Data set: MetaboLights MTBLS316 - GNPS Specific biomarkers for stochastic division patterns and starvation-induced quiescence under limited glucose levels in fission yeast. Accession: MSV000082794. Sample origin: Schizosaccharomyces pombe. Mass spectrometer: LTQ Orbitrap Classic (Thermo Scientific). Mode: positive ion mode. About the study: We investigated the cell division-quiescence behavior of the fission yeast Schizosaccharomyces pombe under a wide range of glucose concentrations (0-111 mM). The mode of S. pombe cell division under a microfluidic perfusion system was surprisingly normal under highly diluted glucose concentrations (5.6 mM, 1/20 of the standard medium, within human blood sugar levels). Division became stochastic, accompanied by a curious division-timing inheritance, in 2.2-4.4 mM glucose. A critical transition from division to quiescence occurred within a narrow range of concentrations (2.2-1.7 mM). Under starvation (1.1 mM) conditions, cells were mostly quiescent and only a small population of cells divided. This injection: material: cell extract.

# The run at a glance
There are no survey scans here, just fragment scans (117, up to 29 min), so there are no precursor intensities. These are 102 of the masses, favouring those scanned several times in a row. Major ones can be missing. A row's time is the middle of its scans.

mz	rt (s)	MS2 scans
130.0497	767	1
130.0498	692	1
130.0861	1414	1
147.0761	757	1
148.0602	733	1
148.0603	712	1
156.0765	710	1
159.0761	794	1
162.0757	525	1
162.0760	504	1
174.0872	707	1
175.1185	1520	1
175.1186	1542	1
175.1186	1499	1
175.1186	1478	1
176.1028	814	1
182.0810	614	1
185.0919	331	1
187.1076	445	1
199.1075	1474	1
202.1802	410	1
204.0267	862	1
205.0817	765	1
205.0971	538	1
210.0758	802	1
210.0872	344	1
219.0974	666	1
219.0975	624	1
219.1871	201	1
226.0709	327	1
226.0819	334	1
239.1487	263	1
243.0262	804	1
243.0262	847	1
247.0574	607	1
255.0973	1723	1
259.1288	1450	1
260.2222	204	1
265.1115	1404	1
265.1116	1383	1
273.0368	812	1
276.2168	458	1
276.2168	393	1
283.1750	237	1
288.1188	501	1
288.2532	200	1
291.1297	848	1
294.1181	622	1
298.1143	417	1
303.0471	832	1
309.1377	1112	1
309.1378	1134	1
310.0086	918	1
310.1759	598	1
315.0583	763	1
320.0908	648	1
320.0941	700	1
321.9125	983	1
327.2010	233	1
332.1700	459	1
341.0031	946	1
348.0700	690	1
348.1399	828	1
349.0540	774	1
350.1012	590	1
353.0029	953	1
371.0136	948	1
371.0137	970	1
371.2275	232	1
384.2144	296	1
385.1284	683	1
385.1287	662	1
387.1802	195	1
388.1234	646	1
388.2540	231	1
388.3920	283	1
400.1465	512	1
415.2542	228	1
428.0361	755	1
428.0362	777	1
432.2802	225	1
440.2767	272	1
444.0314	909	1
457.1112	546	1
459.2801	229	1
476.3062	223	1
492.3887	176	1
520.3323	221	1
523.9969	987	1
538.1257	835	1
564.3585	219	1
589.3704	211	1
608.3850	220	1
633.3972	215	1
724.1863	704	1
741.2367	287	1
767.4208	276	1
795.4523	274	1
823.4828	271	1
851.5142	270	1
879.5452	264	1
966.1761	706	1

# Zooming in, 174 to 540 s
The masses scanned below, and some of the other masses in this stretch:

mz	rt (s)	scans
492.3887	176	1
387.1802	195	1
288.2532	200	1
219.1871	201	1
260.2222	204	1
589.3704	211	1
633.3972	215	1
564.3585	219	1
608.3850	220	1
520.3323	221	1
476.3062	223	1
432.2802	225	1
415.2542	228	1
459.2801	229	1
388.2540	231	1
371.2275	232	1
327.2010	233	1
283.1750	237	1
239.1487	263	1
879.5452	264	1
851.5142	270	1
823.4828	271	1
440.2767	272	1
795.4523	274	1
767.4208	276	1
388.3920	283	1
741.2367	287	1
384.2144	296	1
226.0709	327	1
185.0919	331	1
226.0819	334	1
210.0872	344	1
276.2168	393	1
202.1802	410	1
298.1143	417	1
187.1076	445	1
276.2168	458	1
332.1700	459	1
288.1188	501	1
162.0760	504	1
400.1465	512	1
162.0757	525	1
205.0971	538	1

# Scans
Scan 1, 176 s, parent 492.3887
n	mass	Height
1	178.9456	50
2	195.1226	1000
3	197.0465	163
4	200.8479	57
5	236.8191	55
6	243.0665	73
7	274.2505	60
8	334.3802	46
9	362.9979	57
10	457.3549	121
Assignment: Tentative formulas, best first: C26H54NO7+ 0.23.

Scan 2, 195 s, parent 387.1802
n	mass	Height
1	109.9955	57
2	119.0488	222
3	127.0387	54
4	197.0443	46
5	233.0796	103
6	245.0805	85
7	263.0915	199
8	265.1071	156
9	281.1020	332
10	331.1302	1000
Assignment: Tentative formulas, best first: C22H27O6+ 0.61. Assuming C22H27O6+: fragment formulas: 281.1020 C14H17O6+, 265.1071 C14H17O5+, 263.0915 C14H15O5+, 245.0805 C14H13O4+, 233.0796 C13H13O4+, 127.0387 C6H7O3+, 119.0488 C8H7O+.

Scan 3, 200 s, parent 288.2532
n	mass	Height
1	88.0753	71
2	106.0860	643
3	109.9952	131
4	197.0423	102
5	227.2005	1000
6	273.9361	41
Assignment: Tentatively Lauryl diethanolamide, CCCCCCCCCCCC(=O)N(CCO)CCO or a related isomer (C16H33NO3, [M+H]+). Confidence 0.55. Likely class: Fatty Acyls.
Fragment ions: 227.2005: C14H27O2+ (loss of C2H7NO); 106.0860: C4H12NO2+; 88.0753: C4H10NO+

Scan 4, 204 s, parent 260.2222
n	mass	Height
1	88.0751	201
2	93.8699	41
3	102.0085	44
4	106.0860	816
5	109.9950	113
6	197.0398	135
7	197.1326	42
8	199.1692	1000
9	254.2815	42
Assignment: Likely formula C14H29NO3 ([M+H]+, ion C14H30NO3+). Confidence 0.93. Likely class: Fatty Acyls.
Fragment ions: 199.1692: C12H23O2+ (loss of C2H7NO); 106.0860: C4H12NO2+; 88.0751: C4H10NO+
Ranked candidates for C14H29NO3 [M+H]+: N,N-bis(2-hydroxyethyl)decanamide, CCCCCCCCCC(=O)N(CCO)CCO (32%); none of these (68%)

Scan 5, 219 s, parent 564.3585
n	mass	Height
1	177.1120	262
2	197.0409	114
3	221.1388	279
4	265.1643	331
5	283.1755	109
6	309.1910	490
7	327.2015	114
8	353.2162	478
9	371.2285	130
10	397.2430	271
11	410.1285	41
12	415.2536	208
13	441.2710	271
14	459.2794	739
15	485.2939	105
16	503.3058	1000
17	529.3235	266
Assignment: Tentatively dodecaethylene glycol, OCCOCCOCCOCCOCCOCCOCCOCCOCCOCCOCCOCCO (C24H50O13, [M+NH4]+). Confidence 0.67.
Fragment ions: 529.3235: C24H49O12+ (loss of H2O + NH3); 503.3058: C22H47O12+ (loss of C2H7NO); 485.2939: C22H45O11+; 459.2794: C20H43O11+; 415.2536: C18H39O10+; 371.2285: C16H35O9+; 327.2015: C14H31O8+; 309.1910: C14H29O7+; 283.1755: C12H27O7+; 265.1643: C12H25O6+; 221.1388: C10H21O5+; 177.1120: C8H17O4+
Ranked candidates for C24H50O13 [M+NH4]+: dodecaethylene glycol, OCCOCCOCCOCCOCCOCCOCCOCCOCCOCCOCCOCCO (67%); none of these (33%)

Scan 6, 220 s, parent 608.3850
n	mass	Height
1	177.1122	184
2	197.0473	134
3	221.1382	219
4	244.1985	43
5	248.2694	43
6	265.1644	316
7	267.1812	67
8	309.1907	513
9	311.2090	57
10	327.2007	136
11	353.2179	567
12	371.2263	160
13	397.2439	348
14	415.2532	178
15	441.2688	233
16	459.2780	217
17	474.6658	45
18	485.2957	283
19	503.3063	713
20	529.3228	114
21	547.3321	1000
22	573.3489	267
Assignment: Tentatively HO-PEG13-OH, OCCOCCOCCOCCOCCOCCOCCOCCOCCOCCOCCOCCOCCO (C26H54O14, [M+NH4]+). Confidence 0.67.
Fragment ions: 573.3489: C26H53O13+ (loss of H2O + NH3); 547.3321: C24H51O13+ (loss of C2H7NO); 529.3228: C24H49O12+; 503.3063: C22H47O12+; 459.2780: C20H43O11+; 415.2532: C18H39O10+; 371.2263: C16H35O9+; 327.2007: C14H31O8+; 309.1907: C14H29O7+; 265.1644: C12H25O6+; 221.1382: C10H21O5+; 177.1122: C8H17O4+
Ranked candidates for C26H54O14 [M+NH4]+: HO-PEG13-OH, OCCOCCOCCOCCOCCOCCOCCOCCOCCOCCOCCOCCOCCO (67%); none of these (33%)

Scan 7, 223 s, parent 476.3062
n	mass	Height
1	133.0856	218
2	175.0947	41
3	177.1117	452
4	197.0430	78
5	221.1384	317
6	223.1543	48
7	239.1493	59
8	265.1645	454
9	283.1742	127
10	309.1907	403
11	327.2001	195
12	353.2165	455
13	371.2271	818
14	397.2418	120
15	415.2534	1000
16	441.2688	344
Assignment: Tentatively decaethylene glycol, OCCOCCOCCOCCOCCOCCOCCOCCOCCOCCO (C20H42O11, [M+NH4]+). Confidence 0.53. Likely class: Organooxygen compounds.
Fragment ions: 441.2688: C20H41O10+ (loss of H2O + NH3); 415.2534: C18H39O10+ (loss of C2H7NO); 397.2418: C18H37O9+; 371.2271: C16H35O9+; 327.2001: C14H31O8+; 283.1742: C12H27O7+; 239.1493: C10H23O6+; 223.1543: C10H23O5+; 221.1384: C10H21O5+; 177.1117: C8H17O4+; 133.0856: C6H13O3+
Ranked candidates for C20H42O11 [M+NH4]+: decaethylene glycol, OCCOCCOCCOCCOCCOCCOCCOCCOCCOCCO (53%); CC(O)OCCOCCOCCOCCOCCOCCOCCOCCOCCO (in silico) (5%); none of these (42%)

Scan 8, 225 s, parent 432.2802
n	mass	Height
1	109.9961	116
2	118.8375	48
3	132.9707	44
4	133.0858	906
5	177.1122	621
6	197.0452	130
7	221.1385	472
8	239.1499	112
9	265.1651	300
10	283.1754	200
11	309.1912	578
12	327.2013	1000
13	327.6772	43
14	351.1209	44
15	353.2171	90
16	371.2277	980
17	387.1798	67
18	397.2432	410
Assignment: Tentatively Nonaethylene glycol, OCCOCCOCCOCCOCCOCCOCCOCCOCCO (C18H38O10, [M+NH4]+). Confidence 0.61.
Fragment ions: 397.2432: C18H37O9+ (loss of H2O + NH3); 371.2277: C16H35O9+ (loss of C2H7NO); 353.2171: C16H33O8+; 327.2013: C14H31O8+; 283.1754: C12H27O7+; 221.1385: C10H21O5+; 177.1122: C8H17O4+; 133.0858: C6H13O3+
Ranked candidates for C18H38O10 [M+NH4]+: Nonaethylene glycol, OCCOCCOCCOCCOCCOCCOCCOCCOCCO (61%); CC(O)OCCOCCOCCOCCOCCOCCOCCOCCO (in silico) (4%); none of these (35%)

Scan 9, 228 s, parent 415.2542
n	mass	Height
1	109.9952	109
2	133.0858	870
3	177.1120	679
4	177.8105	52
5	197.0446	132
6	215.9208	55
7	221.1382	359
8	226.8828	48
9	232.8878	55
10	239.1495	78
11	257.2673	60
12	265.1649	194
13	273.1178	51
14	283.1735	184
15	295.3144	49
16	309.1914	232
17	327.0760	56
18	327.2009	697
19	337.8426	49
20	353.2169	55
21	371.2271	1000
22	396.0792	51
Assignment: Elutes with scan 8, and the two masses fit one molecule, C18H38O10, as [M+NH4]+ there and [M+H]+ here. [M+H]+ of C18H38O10. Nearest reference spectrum Nonaethylene glycol, OCCOCCOCCOCCOCCOCCOCCOCCOCCO; the fit is partial, so an isomer is as likely.
Fragment ions: 371.2271: C16H35O9+ (loss of C2H4O); 353.2169: C16H33O8+ (loss of C2H6O2); 327.2009: C14H31O8+ (loss of C4H8O2); 309.1914: C14H29O7+; 283.1735: C12H27O7+; 265.1649: C12H25O6+; 239.1495: C10H23O6+; 221.1382: C10H21O5+; 177.1120: C8H17O4+; 133.0858: C6H13O3+

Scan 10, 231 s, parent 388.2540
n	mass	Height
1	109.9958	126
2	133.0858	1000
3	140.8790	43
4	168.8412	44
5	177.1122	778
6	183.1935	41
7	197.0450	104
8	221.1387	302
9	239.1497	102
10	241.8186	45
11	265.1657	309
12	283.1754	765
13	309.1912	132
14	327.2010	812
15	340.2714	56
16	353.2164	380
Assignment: Ion formula probably C16H38NO9+. This ion alone may not settle the call. Confidence 0.57.
Fragment ions: 353.2164: C16H33O8+ (loss of H2O + NH3); 327.2010: C14H31O8+ (loss of C2H7NO); 309.1912: C14H29O7+; 283.1754: C12H27O7+; 239.1497: C13H21NO3+•; 177.1122: C8H17O4+; 133.0858: C6H13O3+

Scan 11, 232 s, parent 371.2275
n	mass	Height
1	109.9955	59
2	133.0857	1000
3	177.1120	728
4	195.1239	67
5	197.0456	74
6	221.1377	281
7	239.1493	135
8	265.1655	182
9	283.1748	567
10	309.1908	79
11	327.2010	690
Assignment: The ion is C16H35O9+. Confidence 0.99. Likely class: Organooxygen compounds.
Fragment ions: 327.2010: C14H31O8+ (loss of C2H4O); 309.1908: C14H29O7+ (loss of C2H6O2); 283.1748: C12H27O7+ (loss of C4H8O2); 239.1493: C10H23O6+; 221.1377: C10H21O5+; 177.1120: C8H17O4+; 133.0857: C6H13O3+

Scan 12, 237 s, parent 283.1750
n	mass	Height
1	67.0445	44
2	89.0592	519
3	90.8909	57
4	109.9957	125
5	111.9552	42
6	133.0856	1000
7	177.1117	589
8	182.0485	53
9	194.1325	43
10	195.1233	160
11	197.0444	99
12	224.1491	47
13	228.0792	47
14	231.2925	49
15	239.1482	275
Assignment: C12H26O7, [M+H]+: Hexaethylene glycol or an isomer (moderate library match). OCCOCCOCCOCCOCCOCCO. Belongs to Organic oxygen compounds / Organooxygen compounds.
Fragment ions: 239.1482: C10H23O6+ (loss of C2H4O); 195.1233: C8H19O5+ (loss of C4H8O2); 177.1117: C8H17O4+; 133.0856: C6H13O3+; 89.0592: C4H9O2+

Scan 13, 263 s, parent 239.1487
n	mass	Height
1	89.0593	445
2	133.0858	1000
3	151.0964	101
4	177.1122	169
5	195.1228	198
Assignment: Likely pentaethylene glycol, OCCOCCOCCOCCOCCO (C10H22O6, [M+H]+). Confidence 0.88. Likely class: Organooxygen compounds.
Fragment ions: 195.1228: C8H19O5+ (loss of C2H4O); 177.1122: C8H17O4+ (*CCOCCOCCOCCO); 151.0964: C6H15O4+ (*OCCOCCOCCO); 133.0858: C6H13O3+ (*CCOCCOCCO); 89.0593: C4H9O2+ (*CCOCCO)
Ranked candidates for C10H22O6 [M+H]+: pentaethylene glycol, OCCOCCOCCOCCOCCO (88%); none of these (12%)

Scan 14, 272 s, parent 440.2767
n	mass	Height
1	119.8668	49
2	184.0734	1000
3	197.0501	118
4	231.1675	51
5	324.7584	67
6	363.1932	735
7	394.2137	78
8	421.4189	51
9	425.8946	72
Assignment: A weak lead: LPC 12:0, C20H42NO7P, [M+H]+. Confidence 0.56.
Fragment ions: 363.1932: C17H32O6P+; 184.0734: C5H15NO4P+

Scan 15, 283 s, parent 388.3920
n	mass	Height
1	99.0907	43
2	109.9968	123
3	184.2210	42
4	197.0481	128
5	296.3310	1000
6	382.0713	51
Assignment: Likely N-Benzyldimethylstearyl ammonium, CCCCCCCCCCCCCCCCCC[N+](C)(C)Cc1ccccc1 or a close isomer (C27H50N, [M]+). Confidence 0.84. Likely class: Benzene and substituted derivatives.
Fragment ions: 296.3310: C20H42N+ (loss of C7H8)
Ranked candidates for C27H50N [M]+: N-Benzyldimethylstearyl ammonium, CCCCCCCCCCCCCCCCCC[N+](C)(C)Cc1ccccc1 (32%); none of these (68%)

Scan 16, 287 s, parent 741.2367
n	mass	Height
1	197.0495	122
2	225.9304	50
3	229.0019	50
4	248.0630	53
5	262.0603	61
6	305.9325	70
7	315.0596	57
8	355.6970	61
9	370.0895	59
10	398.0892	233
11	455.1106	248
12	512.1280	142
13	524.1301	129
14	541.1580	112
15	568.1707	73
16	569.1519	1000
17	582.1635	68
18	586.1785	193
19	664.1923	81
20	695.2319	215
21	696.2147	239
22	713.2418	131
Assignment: Precursor loses CO to 713.2418, CH3NO to 696.2147, CH2O2 to 695.2319.

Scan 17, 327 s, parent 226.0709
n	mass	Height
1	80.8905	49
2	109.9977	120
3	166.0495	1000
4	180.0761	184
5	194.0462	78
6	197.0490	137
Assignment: Tentative formulas, best first: C10H12NO5+ 0.24. Precursor loses C2H4O2 to 166.0495.

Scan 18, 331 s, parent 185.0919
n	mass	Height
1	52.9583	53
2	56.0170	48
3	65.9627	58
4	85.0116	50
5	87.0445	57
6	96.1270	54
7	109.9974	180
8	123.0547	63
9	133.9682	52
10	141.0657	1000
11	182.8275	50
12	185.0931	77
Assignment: Likely formula C8H12N2O3 ([M+H]+, ion C8H13N2O3+). Confidence 0.83.
Fragment ions: 185.0931: precursor; 141.0657: C6H9N2O2+ (loss of C2H4O); 123.0547: C6H7N2O+ (loss of C2H6O2); 87.0445: C4H7O2+ (loss of C4H6N2O)

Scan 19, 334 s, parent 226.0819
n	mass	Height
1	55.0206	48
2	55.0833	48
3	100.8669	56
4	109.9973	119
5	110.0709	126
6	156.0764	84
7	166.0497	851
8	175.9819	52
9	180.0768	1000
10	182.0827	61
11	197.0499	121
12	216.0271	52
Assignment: Likely formula C9H11N3O4 ([M+H]+, ion C9H12N3O4+). Confidence 0.98. Likely class: Carboxylic acids and derivatives.
Fragment ions: 180.0768: C8H10N3O2+ (loss of CH2O2); 166.0497: C8H8NO3+ (loss of CH4N2O); 156.0764: C6H10N3O2+ (loss of C3H2O2); 110.0709: C5H8N3+; 109.9973: C3N3O2+
Ranked candidates for C9H11N3O4 [M+H]+: 3-(1H-imidazol-5-yl)-2-(2-oxopropanoylamino)propanoic acid, CC(=O)C(=O)NC(Cc1cnc[nH]1)C(=O)O (in silico) (12%); O=CCC(=O)NC(Cc1cnc[nH]1)C(=O)O (in silico) (5%); none of these (83%)

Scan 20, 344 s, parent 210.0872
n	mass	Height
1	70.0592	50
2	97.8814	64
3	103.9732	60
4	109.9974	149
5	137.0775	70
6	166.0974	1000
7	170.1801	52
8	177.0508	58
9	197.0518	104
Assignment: Tentative formulas, best first: C9H12N3O3+ 0.29. Precursor loses CO2 to 166.0974.

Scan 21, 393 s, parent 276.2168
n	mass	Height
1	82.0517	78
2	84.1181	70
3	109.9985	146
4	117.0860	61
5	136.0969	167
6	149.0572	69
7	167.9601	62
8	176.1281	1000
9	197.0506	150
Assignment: Ion formula probably C14H30NO4+. Confidence 0.64.
Fragment ions: 176.1281: C8H18NO3+; 136.0969: C5H14NO3+
Ranked candidates for C14H29NO4 [M+H]+: CC1(C)CC(O)CC(C)(C)N1CC(O)COCCO (in silico) (14%); none of these (86%)

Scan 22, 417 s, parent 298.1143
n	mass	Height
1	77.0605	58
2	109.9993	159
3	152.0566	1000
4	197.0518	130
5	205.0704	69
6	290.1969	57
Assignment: The ion is C11H16N5O5+. Confidence 0.94.
Fragment ions: 205.0704: C9H9N4O2+ (loss of C2H7NO3); 152.0566: C5H6N5O+; 77.0605: C3H9O2+

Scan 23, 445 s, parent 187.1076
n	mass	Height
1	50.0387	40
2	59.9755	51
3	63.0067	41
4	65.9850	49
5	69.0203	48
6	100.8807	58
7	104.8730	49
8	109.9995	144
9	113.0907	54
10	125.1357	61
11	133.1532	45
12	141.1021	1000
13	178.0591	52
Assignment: Likely formula C8H14N2O3 ([M+H]+, ion C8H15N2O3+). This scan alone may not settle the call. Confidence 0.72.
Fragment ions: 141.1021: C7H13N2O+ (loss of CH2O2); 63.0067: CH3O3+

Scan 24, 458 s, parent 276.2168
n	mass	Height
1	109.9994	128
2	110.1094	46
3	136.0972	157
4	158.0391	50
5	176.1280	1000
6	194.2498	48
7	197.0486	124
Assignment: Ion formula probably C14H30NO4+. Confidence 0.64.
Fragment ions: 176.1280: C8H18NO3+; 136.0972: C5H14NO3+
Ranked candidates for C14H29NO4 [M+H]+: CC1(C)CC(O)CC(C)(C)N1CC(O)COCCO (in silico) (14%); none of these (86%)

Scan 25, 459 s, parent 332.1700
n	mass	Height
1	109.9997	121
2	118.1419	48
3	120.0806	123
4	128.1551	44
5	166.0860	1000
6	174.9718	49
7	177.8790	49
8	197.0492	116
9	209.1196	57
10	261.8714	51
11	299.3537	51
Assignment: Tentative formulas, best first: C15H26NO7+ 0.35. Low-mass fragments fit 120.0806 C8H10N+.

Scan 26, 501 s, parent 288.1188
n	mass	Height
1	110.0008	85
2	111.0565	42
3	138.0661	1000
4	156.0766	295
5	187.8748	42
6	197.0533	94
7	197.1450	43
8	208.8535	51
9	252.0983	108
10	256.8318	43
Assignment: Tentative formulas, best first: C9H23NO7P+ 0.21. Precursor loses 2 H2O to 252.0983, C5H8O4 to 156.0766.

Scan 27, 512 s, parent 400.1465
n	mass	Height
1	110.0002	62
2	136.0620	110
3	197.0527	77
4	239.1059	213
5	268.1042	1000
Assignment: Ion formula probably C15H22N5O8+. Confidence 0.60.
Fragment ions: 268.1042: C10H14N5O4+; 239.1059: C14H13N3O+•; 136.0620: C5H6N5+
Ranked candidates for C15H21N5O8 [M+H]+: OCC1OC(Nc2ncnc3c2ncn3C2OC(CO)C(O)C2O)C(O)C1O (19%); Nc1ncnc2c1ncn2C1OC(COC2OC(CO)C(O)C2O)C(O)C1O (11%); N=c1c2ncn(C3OC(CO)C(O)C3O)c2ncn1C1OC(CO)C(O)C1O (6%); Nc1ncnc2c1ncn2C1OC(COC2OCC(O)C(O)C2O)C(O)C1O (5%); none of these (59%)

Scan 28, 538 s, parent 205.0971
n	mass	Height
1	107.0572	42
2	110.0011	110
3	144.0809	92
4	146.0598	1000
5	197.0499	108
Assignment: Likely formula C11H12N2O2 ([M+H]+, ion C11H13N2O2+). Confidence 0.81.
Fragment ions: 146.0598: C9H8NO+ (loss of C2H5NO); 144.0809: C10H10N+ (loss of CH3NO2)

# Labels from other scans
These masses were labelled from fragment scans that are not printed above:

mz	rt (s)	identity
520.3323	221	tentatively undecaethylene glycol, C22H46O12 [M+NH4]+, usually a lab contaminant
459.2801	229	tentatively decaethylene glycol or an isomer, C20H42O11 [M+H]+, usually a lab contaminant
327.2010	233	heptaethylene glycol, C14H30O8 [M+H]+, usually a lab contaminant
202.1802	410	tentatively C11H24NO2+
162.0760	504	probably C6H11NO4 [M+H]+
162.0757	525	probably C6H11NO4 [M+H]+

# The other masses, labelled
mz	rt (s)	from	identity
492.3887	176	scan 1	not assigned
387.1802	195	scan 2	not assigned
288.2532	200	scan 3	tentatively Lauryl diethanolamide or an isomer, C16H33NO3 [M+H]+, usually a lab contaminant
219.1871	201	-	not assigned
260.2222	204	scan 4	probably C14H29NO3 [M+H]+
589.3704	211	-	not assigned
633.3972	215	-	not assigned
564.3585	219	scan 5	tentatively dodecaethylene glycol, C24H50O13 [M+NH4]+, usually a lab contaminant
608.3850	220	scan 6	tentatively HO-PEG13-OH, C26H54O14 [M+NH4]+, usually a lab contaminant
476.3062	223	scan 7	tentatively decaethylene glycol, C20H42O11 [M+NH4]+, usually a lab contaminant
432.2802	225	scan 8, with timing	probably [M+NH4]+ of the molecule that gives 415.2542 (tentatively Nonaethylene glycol or an isomer), usually a lab contaminant
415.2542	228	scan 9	tentatively Nonaethylene glycol or an isomer, C18H38O10 [M+H]+, usually a lab contaminant
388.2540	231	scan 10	tentatively C16H38NO9+, in a PEG-type series, so probably a contaminant
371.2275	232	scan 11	C16H35O9+, in a PEG-type series, so probably a contaminant
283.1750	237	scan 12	tentatively Hexaethylene glycol or an isomer, C12H26O7 [M+H]+, usually a lab contaminant
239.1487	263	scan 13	likely pentaethylene glycol, C10H22O6 [M+H]+, usually a lab contaminant
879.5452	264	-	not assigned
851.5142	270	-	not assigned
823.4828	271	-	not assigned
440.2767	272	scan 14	tentatively LPC 12:0, C20H42NO7P [M+H]+, often an added standard
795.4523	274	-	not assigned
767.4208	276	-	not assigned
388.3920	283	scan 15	likely N-Benzyldimethylstearyl ammonium or an isomer, C27H50N [M]+, usually a lab contaminant
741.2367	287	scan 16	not assigned
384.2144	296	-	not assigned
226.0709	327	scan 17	not assigned
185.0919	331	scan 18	probably C8H12N2O3 [M+H]+
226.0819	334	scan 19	probably C9H11N3O4 [M+H]+
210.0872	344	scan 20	not assigned
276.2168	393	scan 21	tentatively C14H30NO4+
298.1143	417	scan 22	C11H16N5O5+
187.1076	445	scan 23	probably C8H14N2O3 [M+H]+
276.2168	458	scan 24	tentatively C14H30NO4+
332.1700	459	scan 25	not assigned
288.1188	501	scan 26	not assigned
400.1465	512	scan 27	tentatively C15H22N5O8+
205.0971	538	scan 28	probably C11H12N2O2 [M+H]+

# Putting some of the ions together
- At 228 s, 2 masses probably come from one molecule, tentatively Nonaethylene glycol or an isomer (C18H38O10), usually a lab contaminant: 415.2542 [M+H]+ and 432.2802 [M+NH4]+.